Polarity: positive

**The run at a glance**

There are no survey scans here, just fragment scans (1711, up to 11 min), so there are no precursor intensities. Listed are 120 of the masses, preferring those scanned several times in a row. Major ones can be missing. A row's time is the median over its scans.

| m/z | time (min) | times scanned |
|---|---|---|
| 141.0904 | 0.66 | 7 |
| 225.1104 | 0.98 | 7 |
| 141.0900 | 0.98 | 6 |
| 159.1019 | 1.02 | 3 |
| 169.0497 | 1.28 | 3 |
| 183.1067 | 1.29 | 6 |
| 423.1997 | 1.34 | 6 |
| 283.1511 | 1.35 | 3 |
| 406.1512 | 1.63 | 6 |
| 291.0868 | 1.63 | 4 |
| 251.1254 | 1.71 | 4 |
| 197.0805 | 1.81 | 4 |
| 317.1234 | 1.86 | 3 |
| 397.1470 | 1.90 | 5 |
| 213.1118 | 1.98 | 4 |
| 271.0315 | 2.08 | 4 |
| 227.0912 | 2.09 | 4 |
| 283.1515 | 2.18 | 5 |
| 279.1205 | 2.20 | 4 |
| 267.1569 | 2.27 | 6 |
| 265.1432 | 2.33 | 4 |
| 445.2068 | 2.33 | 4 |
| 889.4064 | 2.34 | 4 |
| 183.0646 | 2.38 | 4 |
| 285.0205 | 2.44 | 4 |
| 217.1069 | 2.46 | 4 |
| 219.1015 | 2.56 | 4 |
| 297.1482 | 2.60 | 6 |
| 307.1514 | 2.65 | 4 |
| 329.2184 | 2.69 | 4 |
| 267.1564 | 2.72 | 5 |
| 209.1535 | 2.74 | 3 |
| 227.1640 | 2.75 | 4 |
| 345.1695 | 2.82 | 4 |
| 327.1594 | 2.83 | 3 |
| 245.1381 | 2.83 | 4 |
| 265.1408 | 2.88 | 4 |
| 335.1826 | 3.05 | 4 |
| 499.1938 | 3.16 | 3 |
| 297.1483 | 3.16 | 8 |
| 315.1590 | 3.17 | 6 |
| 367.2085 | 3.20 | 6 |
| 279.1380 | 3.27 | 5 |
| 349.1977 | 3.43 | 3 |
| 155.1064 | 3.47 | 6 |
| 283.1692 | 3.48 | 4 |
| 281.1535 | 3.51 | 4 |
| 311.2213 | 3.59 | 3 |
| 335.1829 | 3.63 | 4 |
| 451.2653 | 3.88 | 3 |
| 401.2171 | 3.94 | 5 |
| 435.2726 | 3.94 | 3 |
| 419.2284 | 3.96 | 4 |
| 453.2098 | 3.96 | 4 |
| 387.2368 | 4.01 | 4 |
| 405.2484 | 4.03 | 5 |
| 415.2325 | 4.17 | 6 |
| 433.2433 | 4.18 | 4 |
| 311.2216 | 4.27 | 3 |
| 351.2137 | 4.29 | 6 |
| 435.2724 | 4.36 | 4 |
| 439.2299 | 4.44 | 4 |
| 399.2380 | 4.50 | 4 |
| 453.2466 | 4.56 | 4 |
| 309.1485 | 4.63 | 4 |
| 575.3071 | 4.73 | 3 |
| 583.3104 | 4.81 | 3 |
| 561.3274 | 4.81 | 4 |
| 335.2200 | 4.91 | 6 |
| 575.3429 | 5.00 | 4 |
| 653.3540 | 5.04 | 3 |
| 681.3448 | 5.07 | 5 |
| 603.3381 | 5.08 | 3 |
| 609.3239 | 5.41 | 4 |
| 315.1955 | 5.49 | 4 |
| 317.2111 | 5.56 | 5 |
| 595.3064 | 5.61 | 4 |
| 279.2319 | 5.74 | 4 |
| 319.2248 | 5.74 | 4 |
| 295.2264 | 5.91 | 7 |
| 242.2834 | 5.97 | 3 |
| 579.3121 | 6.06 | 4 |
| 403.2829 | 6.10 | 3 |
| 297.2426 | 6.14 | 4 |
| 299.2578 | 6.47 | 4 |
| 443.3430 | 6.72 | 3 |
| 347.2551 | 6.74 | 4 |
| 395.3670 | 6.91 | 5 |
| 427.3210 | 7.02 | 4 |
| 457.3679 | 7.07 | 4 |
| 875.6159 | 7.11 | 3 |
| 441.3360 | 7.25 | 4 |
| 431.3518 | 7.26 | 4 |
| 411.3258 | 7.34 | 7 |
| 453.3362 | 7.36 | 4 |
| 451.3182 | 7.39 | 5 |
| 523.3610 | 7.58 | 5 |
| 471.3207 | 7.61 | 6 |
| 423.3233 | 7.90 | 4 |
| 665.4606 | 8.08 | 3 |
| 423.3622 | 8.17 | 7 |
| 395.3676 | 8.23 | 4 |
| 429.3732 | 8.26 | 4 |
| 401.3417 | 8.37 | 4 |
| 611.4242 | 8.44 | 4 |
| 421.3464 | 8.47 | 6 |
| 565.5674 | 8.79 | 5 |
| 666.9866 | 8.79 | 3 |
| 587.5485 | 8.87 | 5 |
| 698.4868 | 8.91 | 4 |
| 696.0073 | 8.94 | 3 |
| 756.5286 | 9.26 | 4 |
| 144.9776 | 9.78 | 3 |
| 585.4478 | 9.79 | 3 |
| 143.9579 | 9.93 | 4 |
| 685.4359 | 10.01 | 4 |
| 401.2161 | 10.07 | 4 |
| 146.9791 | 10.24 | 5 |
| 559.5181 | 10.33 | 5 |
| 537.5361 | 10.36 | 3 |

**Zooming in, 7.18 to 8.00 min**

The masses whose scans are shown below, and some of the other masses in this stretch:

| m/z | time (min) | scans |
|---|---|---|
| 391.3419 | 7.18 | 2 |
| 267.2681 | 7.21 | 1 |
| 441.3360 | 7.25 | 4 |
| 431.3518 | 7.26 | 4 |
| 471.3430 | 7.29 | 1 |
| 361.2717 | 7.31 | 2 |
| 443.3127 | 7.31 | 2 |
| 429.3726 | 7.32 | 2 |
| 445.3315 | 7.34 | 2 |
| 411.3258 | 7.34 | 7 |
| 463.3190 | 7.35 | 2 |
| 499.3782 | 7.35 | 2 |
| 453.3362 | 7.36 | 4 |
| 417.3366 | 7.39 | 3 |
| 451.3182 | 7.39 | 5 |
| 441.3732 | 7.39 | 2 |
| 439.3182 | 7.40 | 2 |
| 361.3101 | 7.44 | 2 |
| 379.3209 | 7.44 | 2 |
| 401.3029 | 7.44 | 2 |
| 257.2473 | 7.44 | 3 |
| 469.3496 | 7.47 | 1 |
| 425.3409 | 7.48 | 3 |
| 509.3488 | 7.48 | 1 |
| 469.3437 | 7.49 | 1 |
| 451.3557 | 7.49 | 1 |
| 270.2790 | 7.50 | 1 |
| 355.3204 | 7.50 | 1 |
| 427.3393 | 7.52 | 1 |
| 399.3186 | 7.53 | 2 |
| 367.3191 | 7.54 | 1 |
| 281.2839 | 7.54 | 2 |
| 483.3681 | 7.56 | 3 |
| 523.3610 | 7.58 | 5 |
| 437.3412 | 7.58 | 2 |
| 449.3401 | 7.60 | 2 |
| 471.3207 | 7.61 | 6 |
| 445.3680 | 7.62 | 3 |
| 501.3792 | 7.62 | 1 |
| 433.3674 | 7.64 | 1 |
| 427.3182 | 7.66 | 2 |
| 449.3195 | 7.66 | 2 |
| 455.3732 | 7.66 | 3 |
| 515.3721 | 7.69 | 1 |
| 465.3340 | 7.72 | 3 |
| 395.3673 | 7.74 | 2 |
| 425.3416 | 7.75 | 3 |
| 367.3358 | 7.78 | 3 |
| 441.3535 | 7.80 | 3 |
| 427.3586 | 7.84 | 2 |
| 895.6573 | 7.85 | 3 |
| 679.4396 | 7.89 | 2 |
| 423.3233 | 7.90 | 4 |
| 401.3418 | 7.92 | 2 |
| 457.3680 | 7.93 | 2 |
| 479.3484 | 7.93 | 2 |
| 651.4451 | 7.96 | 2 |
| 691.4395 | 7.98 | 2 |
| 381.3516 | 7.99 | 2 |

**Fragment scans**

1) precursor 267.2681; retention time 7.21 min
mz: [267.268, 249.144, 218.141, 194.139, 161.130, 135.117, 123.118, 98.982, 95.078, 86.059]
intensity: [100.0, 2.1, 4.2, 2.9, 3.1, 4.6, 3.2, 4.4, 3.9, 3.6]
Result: Best ion formula, uncertain: C18H35O+. This scan alone may not settle the call.

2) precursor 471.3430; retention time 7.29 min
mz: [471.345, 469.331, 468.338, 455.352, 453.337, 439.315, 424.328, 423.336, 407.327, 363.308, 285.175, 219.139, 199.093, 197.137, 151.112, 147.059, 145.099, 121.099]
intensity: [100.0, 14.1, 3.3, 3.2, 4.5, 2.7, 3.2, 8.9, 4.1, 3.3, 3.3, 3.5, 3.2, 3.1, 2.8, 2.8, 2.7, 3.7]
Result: Losses from the precursor: CH4O to 439.315, CH2O2 + H2O to 407.327. By mass alone: 151.112 C10H15O+. No formula scored well. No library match.

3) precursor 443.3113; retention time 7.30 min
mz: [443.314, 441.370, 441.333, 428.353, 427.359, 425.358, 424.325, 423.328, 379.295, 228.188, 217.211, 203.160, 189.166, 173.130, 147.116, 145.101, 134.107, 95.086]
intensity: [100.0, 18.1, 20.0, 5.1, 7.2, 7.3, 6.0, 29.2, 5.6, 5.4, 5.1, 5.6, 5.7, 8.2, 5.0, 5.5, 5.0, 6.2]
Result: Losses from the precursor: CH2O2 + H2O to 379.295. By mass alone: 145.101 C11H13+, 95.086 C7H11+. No formula scored well. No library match.

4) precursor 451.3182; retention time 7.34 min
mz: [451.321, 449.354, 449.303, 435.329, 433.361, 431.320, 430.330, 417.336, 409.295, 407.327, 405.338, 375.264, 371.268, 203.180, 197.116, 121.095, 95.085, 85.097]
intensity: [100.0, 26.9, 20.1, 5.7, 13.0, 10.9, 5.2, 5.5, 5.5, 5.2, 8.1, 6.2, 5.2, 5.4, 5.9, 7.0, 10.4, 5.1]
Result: Losses from the precursor: CO2 to 407.327. By mass alone: 95.085 C7H11+. No formula scored well. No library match.

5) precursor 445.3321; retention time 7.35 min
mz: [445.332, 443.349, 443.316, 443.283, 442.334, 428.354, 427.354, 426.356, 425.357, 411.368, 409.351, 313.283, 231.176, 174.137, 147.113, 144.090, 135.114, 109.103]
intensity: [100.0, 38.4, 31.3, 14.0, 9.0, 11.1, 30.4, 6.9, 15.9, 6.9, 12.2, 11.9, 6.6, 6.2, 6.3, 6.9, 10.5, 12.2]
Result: Best ion formula, uncertain: C28H45O4+. This scan alone may not settle the call. Some main peaks are unassigned, so the spectrum may be mixed.

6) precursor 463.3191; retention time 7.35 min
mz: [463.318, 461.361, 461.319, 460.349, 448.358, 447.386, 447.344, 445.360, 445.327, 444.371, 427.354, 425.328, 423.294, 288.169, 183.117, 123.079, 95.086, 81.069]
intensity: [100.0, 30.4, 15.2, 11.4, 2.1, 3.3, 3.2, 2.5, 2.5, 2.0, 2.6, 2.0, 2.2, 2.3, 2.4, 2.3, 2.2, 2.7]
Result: Best ion formula, uncertain: C29H44NaO3+. Another ion of the same compound would help confirm this.

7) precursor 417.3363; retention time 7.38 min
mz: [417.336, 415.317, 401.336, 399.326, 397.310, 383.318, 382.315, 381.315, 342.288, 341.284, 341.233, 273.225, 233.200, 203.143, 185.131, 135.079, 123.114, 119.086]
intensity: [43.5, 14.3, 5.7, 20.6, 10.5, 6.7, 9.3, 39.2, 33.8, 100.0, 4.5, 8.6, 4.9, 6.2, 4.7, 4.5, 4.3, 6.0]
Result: Likely formula C27H44O3 ([M+H]+, ion C27H45O3+).
Peak assignments:
  417.336: C27H45O3+ (precursor)
  399.326: C27H43O2+ loss of H2O
  381.315: C27H41O+ loss of 2 H2O
  341.284: C24H37O+ loss of C3H8O2
  203.143: C14H19O+
  119.086: C9H11+
Structure candidates for C27H44O3 [M+H]+, most likely first:
  Calcitriol, C=C1C(=CC=C2CCCC3(C)C2CCC3C(C)CCCC(C)(C)O)CC(O)CC1O (32%)
  Secalciferol, C=C1CCC(O)CC1=CC=C1CCCC2(C)C1CCC2C(C)CCC(O)C(C)(C)O (28%)
  epoxy-7alpha-hydroxycholesterol, CC(CCC1OC1(C)C)C1CCC2C3C(O)C=C4CC(O)CCC4(C)C3CCC12C (12%)
  Tacalcitol, C=C1C(=CC=C2CCCC3(C)C2CCC3C(C)CCC(O)C(C)C)CC(O)CC1O (11%)
  not listed (17%)

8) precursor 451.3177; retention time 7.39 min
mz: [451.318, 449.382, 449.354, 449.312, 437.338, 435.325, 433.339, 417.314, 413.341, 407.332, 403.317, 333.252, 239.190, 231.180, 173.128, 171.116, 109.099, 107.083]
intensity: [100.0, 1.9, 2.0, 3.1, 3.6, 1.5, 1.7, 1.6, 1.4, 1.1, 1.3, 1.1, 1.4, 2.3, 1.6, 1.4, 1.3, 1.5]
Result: By mass alone: 173.128 C8H17N2O2+, 171.116 C13H15+. No formula scored well. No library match.

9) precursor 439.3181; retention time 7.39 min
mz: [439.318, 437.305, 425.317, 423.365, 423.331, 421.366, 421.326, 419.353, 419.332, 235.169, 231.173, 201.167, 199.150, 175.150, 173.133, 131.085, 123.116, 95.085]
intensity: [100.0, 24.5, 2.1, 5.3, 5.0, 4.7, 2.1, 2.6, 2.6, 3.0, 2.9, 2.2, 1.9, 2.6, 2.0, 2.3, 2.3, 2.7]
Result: Appears at about the same time as scan 7, and the two masses fit one molecule, C27H44O3, as [M+H]+ there and [M+Na]+ here. That would make the ion C27H44NaO3+.

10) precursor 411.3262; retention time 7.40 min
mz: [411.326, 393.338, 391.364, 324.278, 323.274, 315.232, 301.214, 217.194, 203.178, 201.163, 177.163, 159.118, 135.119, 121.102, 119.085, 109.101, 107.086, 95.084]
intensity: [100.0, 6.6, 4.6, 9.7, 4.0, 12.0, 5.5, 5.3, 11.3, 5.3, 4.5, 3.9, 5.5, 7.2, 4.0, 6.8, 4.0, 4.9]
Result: Composition C28H43O2+; not identified further.
Peak assignments:
  411.326: C28H43O2+ (precursor)
  323.274: C24H35+ loss of C4H8O2
  315.232: C21H31O2+ loss of C7H12
  217.194: C16H25+
  203.178: C15H23+
  201.163: C15H21+
  177.163: C13H21+
  121.102: C9H13+
  119.085: C9H11+
  109.101: C8H13+
  107.086: C8H11+
  95.084: C7H11+

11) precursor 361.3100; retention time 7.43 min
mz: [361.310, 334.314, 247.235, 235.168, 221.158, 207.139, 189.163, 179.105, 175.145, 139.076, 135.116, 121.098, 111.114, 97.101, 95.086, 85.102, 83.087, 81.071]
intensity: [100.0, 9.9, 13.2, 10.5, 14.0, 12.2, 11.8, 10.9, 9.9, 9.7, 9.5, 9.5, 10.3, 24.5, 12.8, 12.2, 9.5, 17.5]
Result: Composition C24H41O2+; not identified further.

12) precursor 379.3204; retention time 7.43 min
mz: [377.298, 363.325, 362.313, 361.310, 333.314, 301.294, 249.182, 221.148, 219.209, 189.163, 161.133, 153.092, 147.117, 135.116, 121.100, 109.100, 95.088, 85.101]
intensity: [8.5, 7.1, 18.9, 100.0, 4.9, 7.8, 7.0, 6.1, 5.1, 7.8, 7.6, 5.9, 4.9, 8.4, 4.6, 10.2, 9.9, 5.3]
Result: Likely formula C24H42O3 ([M+H]+, ion C24H43O3+).
Peak assignments:
  361.310: C24H41O2+ loss of H2O
  333.314: C23H41O+ loss of CH2O2
  189.163: C14H21+
  161.133: C12H17+
  147.117: C11H15+
  135.116: C10H15+
  121.100: C9H13+
  85.101: C6H13+

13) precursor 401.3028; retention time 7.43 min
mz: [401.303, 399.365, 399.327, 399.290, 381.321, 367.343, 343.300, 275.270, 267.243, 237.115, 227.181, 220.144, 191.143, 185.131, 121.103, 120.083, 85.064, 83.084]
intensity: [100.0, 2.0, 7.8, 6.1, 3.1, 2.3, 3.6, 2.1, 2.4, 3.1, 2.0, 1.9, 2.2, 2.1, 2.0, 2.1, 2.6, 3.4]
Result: Comes out with scan 12, and the two masses fit one molecule, C24H42O3, as [M+H]+ there and [M+Na]+ here. So this ion is probably C24H42NaO3+.

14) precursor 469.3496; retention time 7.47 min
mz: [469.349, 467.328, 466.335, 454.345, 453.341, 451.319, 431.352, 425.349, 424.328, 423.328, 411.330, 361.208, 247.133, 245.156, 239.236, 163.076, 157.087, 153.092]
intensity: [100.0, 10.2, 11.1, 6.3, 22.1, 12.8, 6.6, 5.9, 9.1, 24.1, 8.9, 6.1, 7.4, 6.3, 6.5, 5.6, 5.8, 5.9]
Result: Losses from the precursor: CH3NO to 424.328. No formula scored well. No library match.

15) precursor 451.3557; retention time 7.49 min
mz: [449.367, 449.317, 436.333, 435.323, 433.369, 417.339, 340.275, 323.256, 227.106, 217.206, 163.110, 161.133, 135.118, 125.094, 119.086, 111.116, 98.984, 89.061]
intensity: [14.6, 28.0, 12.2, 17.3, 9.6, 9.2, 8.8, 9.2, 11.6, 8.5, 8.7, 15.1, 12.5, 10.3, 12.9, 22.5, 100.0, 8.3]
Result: By mass alone: 161.133 C12H17+, 119.086 C9H11+, 111.116 C8H15+. No formula scored well. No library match.

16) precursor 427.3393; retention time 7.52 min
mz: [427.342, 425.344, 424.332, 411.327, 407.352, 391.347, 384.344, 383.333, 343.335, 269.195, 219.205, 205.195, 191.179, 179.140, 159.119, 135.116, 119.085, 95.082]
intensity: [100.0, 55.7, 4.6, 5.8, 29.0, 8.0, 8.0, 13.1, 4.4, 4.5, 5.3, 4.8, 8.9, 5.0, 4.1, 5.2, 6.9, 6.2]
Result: By mass alone: 119.085 C9H11+. No formula scored well. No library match.

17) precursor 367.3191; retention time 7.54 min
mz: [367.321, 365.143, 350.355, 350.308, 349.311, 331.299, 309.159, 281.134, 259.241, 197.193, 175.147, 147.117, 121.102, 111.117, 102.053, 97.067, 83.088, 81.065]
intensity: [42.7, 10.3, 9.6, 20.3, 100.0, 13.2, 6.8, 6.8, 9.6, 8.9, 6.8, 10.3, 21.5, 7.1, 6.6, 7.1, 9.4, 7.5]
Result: Losses from the precursor: 2 H2O to 331.299. Ranked ion formulas (unconfirmed): C23H43O3+ 0.77. Under C23H43O3+: assigned product ions: 349.311 C23H41O2+, 331.299 C23H39O+, 147.117 C11H15+, 111.117 C8H15+. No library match.

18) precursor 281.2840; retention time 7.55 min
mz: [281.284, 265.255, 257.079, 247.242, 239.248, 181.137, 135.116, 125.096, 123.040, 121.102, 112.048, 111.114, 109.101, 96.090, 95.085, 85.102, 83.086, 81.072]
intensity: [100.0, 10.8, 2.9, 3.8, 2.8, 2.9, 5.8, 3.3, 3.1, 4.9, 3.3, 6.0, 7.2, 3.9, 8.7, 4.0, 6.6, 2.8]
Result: Likely formula C19H36O ([M+H]+, ion C19H37O+).

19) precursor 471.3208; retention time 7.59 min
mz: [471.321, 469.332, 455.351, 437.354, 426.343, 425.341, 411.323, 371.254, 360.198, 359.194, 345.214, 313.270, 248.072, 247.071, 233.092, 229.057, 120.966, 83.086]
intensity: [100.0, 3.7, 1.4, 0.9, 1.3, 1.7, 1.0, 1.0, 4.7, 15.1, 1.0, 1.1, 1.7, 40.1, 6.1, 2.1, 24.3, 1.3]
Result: Likely formula C24H49O5P ([M+Na]+, ion C24H49NaO5P+). Likely class: Organic phosphoric acids and derivatives.
Peak assignments:
  471.321: C24H49NaO5P+ (precursor)
  359.194: C16H33NaO5P+
  247.071: C8H17NaO5P+
  233.092: C8H19NaO4P+
Structure candidates for C24H49O5P [M+Na]+, most likely first:
  bis(2-ethylhexyl) (2-ethyl-6-oxohexyl) phosphate, CCCCC(CC)COP(=O)(OCC(CC)CCCC)OCC(CC)CCCC=O (43%)
  CCCCC(CC)COP(=O)(OCC(CC)CCCC)OCC(CC)CCC(C)=O (in silico) (3%)
  not listed (54%)

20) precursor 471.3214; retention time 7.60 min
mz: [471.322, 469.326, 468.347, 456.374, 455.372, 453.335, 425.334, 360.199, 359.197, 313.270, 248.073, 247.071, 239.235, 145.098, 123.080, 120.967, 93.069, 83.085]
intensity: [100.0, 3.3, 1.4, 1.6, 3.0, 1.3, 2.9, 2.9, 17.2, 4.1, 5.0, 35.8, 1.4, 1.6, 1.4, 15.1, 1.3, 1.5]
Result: Likely formula C24H49O5P ([M+Na]+, ion C24H49NaO5P+). Likely class: Organic phosphoric acids and derivatives.
Peak assignments:
  471.322: C24H49NaO5P+ (precursor)
  359.197: C16H33NaO5P+
  247.071: C8H17NaO5P+
  83.085: C6H11+
Structure candidates for C24H49O5P [M+Na]+, most likely first:
  bis(2-ethylhexyl) (2-ethyl-6-oxohexyl) phosphate, CCCCC(CC)COP(=O)(OCC(CC)CCCC)OCC(CC)CCCC=O (43%)
  CCCCC(CC)COP(=O)(OCC(CC)CCCC)OCC(CC)CCC(C)=O (in silico) (3%)
  not listed (54%)

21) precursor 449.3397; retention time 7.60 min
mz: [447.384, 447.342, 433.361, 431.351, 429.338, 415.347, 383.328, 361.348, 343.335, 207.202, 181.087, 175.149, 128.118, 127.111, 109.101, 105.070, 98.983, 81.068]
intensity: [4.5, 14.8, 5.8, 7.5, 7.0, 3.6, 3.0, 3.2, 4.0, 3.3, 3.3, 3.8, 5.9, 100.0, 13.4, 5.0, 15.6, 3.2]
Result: Appears at about the same time as scan 19, and the two masses fit one molecule, C24H49O5P, as [M+Na]+ there and [M+H]+ here. That would make the ion C24H50O5P+.
Peak assignments:
  127.111: C8H15O+
  109.101: C8H13+
  105.070: C8H9+
  98.983: H4O4P+

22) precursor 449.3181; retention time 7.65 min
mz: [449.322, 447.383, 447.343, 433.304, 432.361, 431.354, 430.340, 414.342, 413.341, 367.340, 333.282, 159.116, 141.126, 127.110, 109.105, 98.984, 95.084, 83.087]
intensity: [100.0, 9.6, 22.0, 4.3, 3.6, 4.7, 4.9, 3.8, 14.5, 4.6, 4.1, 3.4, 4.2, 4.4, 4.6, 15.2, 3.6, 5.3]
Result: Losses from the precursor: HCl to 413.341. No formula scored well. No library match.

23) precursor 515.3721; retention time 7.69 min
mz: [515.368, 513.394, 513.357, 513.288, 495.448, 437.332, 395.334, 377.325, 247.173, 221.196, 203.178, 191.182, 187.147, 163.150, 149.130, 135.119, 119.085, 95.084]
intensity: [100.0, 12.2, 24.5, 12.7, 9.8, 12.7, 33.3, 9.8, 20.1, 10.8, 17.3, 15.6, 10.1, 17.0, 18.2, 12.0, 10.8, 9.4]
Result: By mass alone: 119.085 C9H11+. No formula scored well. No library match.

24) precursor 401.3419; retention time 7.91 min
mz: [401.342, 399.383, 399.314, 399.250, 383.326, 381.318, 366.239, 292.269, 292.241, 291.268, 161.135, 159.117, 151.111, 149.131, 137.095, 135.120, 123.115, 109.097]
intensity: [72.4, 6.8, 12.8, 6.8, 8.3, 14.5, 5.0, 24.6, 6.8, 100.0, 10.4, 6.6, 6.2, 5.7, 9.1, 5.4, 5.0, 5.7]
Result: Composition C27H45O2+; not identified further.
Peak assignments:
  401.342: C27H45O2+ (precursor)
  291.268: C20H35O+
  159.117: C12H15+
  151.111: C10H15O+
Structure candidates for C27H44O2 [M+H]+, most likely first:
  alfacalcidol, C=C1C(=CC=C2CCCC3(C)C2CCC3C(C)CCCC(C)C)CC(O)CC1O (24%)
  cholesta-5,7-dien-3beta,24S-diol, CC(C)C(O)CCC(C)C1CCC2C3=CC=C4CC(O)CCC4(C)C3CCC21C (9%)
  cholesta-5,7-dien-3beta,25-diol, CC(CCCC(C)(C)O)C1CCC2C3=CC=C4CC(O)CCC4(C)C3CCC21C (8%)
  C=C1CCC(O)CC1=CC=C1CCCC2(C)C1CCC2C(C)CCC(O)C(C)C (4%)
  25-epoxycholesterol, CC(CCC1OC1(C)C)C1CCC2C3CC=C4CC(O)CCC4(C)C3CCC12C (3%)
  not listed (52%)

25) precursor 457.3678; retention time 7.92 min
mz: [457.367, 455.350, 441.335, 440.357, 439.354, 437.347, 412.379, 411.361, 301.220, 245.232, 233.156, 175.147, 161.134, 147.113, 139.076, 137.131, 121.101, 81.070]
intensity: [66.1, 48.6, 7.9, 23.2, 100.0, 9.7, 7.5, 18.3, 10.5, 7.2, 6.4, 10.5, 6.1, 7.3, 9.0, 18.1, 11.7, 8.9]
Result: Composition C30H49O3+; not identified further.
Peak assignments:
  457.367: C30H49O3+ (precursor)
  441.335: C29H45O3+ loss of CH4
  439.354: C30H47O2+ loss of H2O
  411.361: C29H47O+ loss of CH2O2
  175.147: C13H19+
  121.101: C9H13+
  81.070: C6H9+
Structure candidates for C30H48O3 [M+H]+, most likely first:
  Bryonolic acid, CC1(C(=O)O)CCC2(C)CCC3(C)C4=C(CCC3(C)C2C1)C1(C)CCC(O)C(C)(C)C1CC4 (7%)
  Oleanolic acid, CC1(C)CCC2(C(=O)O)CCC3(C)C(=CCC4C5(C)CCC(O)C(C)(C)C5CCC43C)C2C1 (5%)
  Betulinic Acid, C=C(C)C1CCC2(C(=O)O)CCC3(C)C(CCC4C5(C)CCC(O)C(C)(C)C5CCC43C)C12 (4%)
  Polpunonic acid, CC1C(=O)CCC2C1(C)CCC1C2(C)CCC2(C)C3CC(C)(C(=O)O)CCC3(C)CCC12C (4%)
  not listed (80%)

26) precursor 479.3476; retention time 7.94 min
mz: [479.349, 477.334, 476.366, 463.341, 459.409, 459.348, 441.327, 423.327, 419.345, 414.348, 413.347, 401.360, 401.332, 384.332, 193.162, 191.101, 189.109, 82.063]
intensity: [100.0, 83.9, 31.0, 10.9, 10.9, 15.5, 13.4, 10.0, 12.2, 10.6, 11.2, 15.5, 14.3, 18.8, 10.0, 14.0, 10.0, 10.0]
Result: Composition C30H48NaO3+; not identified further. Another ion of the same compound would help confirm this.

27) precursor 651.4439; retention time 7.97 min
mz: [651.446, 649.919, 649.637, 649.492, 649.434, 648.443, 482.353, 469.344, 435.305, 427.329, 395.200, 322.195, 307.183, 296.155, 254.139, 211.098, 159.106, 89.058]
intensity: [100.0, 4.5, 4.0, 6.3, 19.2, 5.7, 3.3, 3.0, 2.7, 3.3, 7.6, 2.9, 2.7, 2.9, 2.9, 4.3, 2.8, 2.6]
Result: No formula scored well. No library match.

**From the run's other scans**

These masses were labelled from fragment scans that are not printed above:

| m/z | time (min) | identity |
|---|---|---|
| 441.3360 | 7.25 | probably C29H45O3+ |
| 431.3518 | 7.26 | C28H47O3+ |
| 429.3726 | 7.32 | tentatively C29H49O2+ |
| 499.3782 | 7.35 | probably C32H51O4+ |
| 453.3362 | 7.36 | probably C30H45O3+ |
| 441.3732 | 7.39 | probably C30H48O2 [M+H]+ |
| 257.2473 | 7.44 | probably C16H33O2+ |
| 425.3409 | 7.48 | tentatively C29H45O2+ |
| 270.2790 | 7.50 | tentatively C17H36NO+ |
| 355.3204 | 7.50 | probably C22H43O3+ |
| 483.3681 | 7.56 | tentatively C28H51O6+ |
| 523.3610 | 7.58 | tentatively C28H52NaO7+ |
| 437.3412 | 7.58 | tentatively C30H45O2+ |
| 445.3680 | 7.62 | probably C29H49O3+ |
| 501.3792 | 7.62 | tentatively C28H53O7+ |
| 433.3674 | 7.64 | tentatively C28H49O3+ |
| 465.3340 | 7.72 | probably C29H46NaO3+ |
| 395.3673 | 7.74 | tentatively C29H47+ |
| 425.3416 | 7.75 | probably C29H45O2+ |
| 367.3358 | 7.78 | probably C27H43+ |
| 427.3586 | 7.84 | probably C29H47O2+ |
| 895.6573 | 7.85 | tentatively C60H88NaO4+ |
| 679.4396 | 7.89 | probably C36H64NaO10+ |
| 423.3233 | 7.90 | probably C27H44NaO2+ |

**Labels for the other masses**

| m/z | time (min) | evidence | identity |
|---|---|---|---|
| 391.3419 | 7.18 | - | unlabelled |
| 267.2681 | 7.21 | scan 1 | tentatively C18H35O+ |
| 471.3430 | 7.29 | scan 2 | unlabelled |
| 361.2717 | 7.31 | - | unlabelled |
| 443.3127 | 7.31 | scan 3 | unlabelled |
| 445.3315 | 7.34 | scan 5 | tentatively C28H45O4+ (the spectrum may be mixed) |
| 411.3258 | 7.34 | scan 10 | C28H43O2+ |
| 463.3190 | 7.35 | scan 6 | tentatively C29H44NaO3+ |
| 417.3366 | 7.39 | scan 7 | probably C27H44O3 [M+H]+ |
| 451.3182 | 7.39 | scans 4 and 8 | unlabelled |
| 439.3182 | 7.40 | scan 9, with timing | probably [M+Na]+ of the molecule that gives 417.3366 (C27H44O3) |
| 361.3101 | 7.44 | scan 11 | probably C24H41O2+ |
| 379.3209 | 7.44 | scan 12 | probably C24H42O3 [M+H]+ |
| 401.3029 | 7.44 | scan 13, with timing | probably [M+Na]+ of the molecule that gives 379.3209 (C24H42O3) |
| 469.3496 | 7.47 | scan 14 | unlabelled |
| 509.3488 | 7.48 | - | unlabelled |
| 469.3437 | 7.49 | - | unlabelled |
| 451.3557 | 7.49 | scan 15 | unlabelled |
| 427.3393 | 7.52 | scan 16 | unlabelled |
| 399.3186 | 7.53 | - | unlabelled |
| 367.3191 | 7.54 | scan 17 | unlabelled |
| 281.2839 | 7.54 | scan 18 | probably C19H36O [M+H]+ |
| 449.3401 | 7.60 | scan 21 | probably C24H49O5P [M+H]+ |
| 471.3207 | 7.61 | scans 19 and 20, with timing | probably [M+Na]+ of the molecule that gives 449.3401 (C24H49O5P) |
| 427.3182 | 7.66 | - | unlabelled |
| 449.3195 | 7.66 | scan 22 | unlabelled |
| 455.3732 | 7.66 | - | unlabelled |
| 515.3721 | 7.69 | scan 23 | unlabelled |
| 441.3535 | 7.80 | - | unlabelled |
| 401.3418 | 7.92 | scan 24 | C27H45O2+ |
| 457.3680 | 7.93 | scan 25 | C30H49O3+ |
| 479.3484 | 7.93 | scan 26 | probably C30H48NaO3+ |
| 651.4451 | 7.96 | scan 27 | unlabelled |
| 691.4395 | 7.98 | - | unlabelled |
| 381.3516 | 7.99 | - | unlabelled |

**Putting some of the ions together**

- At 7.39 min, 2 masses probably come from one molecule, C27H44O3: 417.3366 [M+H]+ and 439.3182 [M+Na]+.
- At 7.44 min, 2 masses probably come from one molecule, C24H42O3: 379.3209 [M+H]+ and 401.3029 [M+Na]+.
- At 7.60 min, 2 masses probably come from one molecule, C24H49O5P: 449.3401 [M+H]+ and 471.3207 [M+Na]+.